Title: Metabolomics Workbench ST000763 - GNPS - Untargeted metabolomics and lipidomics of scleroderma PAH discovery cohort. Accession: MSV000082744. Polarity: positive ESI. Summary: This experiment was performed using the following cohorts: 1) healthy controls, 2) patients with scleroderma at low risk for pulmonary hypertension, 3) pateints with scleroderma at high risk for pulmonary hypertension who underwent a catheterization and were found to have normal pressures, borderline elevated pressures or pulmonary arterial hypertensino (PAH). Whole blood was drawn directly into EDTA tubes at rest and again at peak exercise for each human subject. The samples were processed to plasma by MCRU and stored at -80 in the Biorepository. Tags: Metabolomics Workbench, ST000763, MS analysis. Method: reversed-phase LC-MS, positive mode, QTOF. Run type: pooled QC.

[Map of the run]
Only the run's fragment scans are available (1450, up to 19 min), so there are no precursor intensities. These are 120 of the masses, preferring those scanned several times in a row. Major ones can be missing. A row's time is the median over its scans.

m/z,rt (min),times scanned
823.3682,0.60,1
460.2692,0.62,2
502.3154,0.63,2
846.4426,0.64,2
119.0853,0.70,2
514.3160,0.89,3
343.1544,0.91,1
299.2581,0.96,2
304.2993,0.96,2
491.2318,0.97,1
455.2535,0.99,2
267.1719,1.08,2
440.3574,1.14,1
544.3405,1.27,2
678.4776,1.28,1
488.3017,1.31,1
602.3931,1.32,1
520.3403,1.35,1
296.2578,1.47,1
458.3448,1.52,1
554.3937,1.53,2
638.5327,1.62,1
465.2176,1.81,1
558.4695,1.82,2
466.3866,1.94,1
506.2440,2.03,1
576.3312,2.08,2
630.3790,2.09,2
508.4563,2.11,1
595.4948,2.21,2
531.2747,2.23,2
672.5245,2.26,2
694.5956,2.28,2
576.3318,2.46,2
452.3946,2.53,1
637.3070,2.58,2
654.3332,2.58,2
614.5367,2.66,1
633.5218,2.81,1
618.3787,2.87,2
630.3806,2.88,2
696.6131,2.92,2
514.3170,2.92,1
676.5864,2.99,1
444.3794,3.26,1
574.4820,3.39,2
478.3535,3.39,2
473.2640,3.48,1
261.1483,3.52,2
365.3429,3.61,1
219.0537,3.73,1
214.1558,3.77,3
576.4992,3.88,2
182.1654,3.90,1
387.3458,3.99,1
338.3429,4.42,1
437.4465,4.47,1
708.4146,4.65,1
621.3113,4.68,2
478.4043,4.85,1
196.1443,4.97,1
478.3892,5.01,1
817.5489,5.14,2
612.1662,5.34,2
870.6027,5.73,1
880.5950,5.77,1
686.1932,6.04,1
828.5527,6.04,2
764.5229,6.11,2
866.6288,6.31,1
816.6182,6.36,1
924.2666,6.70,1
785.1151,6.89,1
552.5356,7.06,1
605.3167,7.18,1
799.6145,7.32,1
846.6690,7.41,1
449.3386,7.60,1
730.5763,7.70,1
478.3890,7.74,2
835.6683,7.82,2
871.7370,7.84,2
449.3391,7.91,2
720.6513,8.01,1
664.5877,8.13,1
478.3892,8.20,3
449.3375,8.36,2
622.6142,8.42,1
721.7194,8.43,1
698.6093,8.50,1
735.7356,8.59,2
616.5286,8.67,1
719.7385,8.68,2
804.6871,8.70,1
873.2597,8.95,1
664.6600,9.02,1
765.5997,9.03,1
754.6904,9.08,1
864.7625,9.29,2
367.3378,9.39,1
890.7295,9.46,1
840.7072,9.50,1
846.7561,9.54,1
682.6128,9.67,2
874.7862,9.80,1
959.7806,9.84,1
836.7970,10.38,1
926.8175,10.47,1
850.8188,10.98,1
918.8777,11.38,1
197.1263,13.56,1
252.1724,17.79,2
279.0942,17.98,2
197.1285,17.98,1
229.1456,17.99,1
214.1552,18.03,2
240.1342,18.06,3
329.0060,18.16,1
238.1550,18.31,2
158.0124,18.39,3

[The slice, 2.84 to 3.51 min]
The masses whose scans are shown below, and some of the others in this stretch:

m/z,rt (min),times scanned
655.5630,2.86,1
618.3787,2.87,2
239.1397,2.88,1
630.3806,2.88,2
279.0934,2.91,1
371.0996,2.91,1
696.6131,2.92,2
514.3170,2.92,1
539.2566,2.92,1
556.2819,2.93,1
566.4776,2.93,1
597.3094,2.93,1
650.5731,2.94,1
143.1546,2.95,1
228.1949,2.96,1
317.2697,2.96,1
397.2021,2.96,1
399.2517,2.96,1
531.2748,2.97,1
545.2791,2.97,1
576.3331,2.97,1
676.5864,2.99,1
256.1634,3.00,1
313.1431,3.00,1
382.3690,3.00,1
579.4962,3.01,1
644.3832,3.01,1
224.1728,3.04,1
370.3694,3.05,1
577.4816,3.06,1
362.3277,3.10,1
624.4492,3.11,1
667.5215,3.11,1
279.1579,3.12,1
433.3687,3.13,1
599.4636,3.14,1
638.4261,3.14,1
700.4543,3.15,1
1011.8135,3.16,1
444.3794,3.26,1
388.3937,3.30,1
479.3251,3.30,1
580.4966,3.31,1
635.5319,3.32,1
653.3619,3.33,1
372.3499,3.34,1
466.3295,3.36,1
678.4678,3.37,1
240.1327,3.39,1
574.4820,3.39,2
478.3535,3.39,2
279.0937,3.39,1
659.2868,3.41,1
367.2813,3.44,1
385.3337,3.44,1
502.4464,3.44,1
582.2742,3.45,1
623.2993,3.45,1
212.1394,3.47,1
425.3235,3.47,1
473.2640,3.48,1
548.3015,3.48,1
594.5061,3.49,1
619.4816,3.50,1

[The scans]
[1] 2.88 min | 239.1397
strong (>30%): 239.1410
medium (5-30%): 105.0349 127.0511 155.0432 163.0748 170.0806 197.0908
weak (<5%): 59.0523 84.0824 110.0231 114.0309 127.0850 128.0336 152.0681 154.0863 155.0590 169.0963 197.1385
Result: Fragments with one fitting formula: 128.0336 C5H6NO3+, 110.0231 C5H4NO2+.

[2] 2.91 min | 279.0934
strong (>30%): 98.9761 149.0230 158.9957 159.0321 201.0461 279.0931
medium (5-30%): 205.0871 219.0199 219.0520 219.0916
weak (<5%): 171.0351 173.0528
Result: Composition C18H16OP+; not identified further. Much of the strong signal is not assigned to this ion.

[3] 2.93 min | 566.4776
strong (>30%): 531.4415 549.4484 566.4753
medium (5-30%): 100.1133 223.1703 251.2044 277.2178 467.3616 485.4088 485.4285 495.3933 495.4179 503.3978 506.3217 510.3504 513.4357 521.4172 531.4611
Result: Ion formula probably C34H64NO5+.

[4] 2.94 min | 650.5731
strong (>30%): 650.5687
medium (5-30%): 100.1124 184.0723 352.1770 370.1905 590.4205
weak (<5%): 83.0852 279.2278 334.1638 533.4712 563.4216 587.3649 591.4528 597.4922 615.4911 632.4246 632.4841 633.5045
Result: Fragments with one fitting formula: 100.1124 C6H14N+, 83.0852 C6H11+.

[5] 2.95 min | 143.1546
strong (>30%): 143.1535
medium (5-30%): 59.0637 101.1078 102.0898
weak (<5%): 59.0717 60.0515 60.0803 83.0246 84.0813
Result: C8H19N2+; most likely C8H18N2 as [M+H]+. No structure assigned. (p = 0.87). Class: Organonitrogen compounds.
Annotated peaks:
  60.0803: C3H10N+ (C5H9N lost)
  84.0813: C5H10N+ (C3H9N lost)
  101.1078: C5H13N2+ (C3H6 lost)
  143.1535: C8H19N2+ (precursor)
Chance of each structure for C8H18N2 [M+H]+:
  N,N'-di(propan-2-yl)ethene-1,2-diamine, CC(C)NC=CNC(C)C 0.06
  N,N'-di(propan-2-yl)ethanimidamide, CC(=NC(C)C)NC(C)C 0.06
  none of these 0.88

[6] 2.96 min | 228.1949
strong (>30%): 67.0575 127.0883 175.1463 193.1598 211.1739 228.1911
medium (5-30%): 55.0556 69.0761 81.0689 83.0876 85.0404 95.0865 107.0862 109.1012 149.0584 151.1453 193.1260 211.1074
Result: Fragments with one fitting formula: 109.1012 C8H13+, 95.0865 C7H11+.

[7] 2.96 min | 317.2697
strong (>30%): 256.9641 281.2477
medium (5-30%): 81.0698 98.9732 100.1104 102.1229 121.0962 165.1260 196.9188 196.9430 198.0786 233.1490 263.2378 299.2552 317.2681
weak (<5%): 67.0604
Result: C18H37O4+; most likely C18H36O4 as [M+H]+. No structure assigned.

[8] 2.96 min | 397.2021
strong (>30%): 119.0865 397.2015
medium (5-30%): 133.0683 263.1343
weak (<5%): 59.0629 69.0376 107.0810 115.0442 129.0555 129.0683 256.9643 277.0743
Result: Composition C24H29O5+; not identified further. This scan alone may not settle the call. (p = 0.96).
Annotated peaks:
  119.0865: C9H11+
  129.0555: C6H9O3+
  397.2015: C24H29O5+ (precursor)

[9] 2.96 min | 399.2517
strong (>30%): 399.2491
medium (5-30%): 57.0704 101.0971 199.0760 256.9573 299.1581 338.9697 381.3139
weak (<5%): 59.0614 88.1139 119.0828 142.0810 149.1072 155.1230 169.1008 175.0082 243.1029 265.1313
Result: Composition C18H40O7P+; not identified further. This scan alone may not settle the call.

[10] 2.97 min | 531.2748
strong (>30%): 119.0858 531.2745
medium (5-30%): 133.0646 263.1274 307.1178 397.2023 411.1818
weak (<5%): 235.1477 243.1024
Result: Ranked ion formulas (unconfirmed): C33H39O6+ 0.60. If C33H39O6+: assigned product ions: 411.1818 C24H27O6+, 397.2023 C24H29O5+, 307.1178 C16H19O6+, 263.1274 C15H19O4+, 243.1024 C15H15O3+, 235.1477 C18H19+, 133.0646 C9H9O+, 119.0858 C9H11+.

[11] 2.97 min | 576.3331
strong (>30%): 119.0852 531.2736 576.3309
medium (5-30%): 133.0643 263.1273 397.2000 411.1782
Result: Mass differences fit C2H7N to 531.2736. Fragments with one fitting formula: 119.0852 C9H11+.

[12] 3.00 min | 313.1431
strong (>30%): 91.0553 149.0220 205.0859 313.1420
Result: Composition C19H21O4+; not identified further. (p = 0.98). Class: Benzene and substituted derivatives. This scan alone may not settle the call.
Annotated peaks:
  91.0553: C7H7+
  205.0859: C12H13O3+
  313.1420: C19H21O4+ (precursor)

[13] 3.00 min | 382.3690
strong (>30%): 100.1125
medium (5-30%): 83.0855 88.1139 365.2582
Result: Ranked ion formulas (unconfirmed): C24H48NO2+ 0.60. The first would be C24H47NO2 as [M+H]+. If C24H48NO2+: peaks explained: 100.1125 C6H14N+, 83.0855 C6H11+.

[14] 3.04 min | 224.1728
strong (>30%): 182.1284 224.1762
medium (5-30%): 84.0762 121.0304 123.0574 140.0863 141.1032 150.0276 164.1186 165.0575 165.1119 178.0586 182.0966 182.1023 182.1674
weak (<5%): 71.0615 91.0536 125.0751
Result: Not annotated.

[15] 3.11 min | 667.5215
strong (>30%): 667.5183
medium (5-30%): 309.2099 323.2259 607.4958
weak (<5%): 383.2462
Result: Ranked ion formulas (unconfirmed): C36H75O8S+ 0.10.

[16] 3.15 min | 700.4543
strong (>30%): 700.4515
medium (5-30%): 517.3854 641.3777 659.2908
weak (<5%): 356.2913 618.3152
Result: A weak lead: PC 27:1;O, C35H68NO9P, [M+Na]+. (p = 0.53).
Annotated peaks:
  356.2913: C22H39NNaO+
  517.3854: C30H54NaO5+
  641.3777: C32H59NaO9P+ (C3H9N lost)
  700.4515: C35H68NNaO9P+ (precursor)

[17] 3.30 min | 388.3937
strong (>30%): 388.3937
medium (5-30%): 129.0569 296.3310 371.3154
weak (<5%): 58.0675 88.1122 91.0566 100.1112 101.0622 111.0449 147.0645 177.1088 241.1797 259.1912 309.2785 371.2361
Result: Composition C27H50N+; not identified further.

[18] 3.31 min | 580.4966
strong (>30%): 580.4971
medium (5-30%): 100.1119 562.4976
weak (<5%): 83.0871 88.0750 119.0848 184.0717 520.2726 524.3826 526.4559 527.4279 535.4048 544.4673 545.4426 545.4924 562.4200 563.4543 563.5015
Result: Ion formula probably C35H66NO5+. This scan alone may not settle the call.

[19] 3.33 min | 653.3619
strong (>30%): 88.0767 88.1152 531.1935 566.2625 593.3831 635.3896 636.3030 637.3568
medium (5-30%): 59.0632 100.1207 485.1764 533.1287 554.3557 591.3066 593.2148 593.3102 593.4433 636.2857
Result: Fragments with one fitting formula: 88.0767 C4H10NO+.

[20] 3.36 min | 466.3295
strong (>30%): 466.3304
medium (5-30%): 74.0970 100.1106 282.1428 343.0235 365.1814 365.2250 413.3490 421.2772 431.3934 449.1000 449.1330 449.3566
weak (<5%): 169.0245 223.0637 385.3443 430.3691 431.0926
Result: Fragments with one fitting formula: 169.0245 C6H5N2O4+, 74.0970 C4H12N+.

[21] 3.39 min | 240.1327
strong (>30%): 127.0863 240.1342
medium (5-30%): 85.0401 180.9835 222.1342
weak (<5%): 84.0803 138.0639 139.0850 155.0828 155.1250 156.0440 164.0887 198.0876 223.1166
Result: Fragments with one fitting formula: 85.0401 C3H5N2O+, 84.0803 C5H10N+.

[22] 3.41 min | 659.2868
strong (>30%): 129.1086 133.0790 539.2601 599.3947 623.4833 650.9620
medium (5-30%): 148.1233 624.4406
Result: Ion formula probably C33H50NaO8P2+. This ion alone may not settle the call.

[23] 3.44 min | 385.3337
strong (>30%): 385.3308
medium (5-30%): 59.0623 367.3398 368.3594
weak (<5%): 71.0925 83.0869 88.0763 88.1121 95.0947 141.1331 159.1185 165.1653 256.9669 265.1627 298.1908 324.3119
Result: Fragments with one fitting formula: 88.1121 C5H14N+, 88.0763 C4H10NO+.

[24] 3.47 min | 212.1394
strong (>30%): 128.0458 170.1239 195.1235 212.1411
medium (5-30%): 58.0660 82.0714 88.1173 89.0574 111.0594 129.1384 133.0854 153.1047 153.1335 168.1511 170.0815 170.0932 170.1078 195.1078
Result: Mass differences fit C3H6 to 170.0932. Fragments with one fitting formula: 129.1384 C7H17N2+, 58.0660 C3H8N+.

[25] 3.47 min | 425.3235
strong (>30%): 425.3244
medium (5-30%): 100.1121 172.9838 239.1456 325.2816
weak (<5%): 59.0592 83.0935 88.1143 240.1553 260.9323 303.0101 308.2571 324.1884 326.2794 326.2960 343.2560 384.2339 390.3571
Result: Composition C23H46NaO5+; not identified further. This ion alone may not settle the call.

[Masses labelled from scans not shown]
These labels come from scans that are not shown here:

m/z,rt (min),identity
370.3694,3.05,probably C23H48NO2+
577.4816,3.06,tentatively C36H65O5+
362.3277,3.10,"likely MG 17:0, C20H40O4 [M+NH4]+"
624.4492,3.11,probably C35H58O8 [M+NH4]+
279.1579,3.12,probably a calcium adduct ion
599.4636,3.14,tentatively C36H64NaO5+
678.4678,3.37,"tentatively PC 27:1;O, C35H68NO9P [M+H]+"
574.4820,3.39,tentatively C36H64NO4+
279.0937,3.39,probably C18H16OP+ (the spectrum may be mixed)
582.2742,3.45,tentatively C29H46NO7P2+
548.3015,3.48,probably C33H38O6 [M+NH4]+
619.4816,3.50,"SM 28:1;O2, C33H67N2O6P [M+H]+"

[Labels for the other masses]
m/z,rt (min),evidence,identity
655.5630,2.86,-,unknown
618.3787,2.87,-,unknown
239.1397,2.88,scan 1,unknown
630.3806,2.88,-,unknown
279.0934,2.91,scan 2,probably C18H16OP+ (the spectrum may be mixed)
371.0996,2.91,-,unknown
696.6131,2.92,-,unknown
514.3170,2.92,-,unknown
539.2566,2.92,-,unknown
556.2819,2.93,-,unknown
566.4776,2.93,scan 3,tentatively C34H64NO5+
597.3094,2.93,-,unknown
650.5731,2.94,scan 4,unknown
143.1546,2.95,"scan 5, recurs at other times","probably C8H18N2 [M+H]+ (perhaps background, or a peak's tail)"
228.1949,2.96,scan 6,unknown
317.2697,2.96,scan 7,probably C18H36O4 [M+H]+
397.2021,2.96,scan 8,probably C24H29O5+
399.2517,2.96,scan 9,probably C18H40O7P+
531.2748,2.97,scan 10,unknown
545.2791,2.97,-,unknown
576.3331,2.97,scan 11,unknown
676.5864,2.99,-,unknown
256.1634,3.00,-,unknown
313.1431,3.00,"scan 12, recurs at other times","probably C19H21O4+ (perhaps background, or a peak's tail)"
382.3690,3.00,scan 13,unknown
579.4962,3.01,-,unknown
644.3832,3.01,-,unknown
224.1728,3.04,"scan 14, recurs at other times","unknown (perhaps background, or a peak's tail)"
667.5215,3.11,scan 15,unknown
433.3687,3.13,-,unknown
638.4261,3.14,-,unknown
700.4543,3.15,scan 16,"tentatively PC 27:1;O, C35H68NO9P [M+Na]+"
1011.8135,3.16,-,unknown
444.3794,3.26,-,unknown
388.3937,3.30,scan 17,probably C27H50N+
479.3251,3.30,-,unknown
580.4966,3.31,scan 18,tentatively C35H66NO5+
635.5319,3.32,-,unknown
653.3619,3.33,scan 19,unknown
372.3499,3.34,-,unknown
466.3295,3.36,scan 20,unknown
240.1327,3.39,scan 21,unknown
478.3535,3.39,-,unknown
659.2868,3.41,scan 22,tentatively C33H50NaO8P2+
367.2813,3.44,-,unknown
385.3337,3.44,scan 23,unknown
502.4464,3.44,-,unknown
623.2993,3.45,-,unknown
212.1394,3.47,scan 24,unknown
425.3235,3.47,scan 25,probably C23H46NaO5+
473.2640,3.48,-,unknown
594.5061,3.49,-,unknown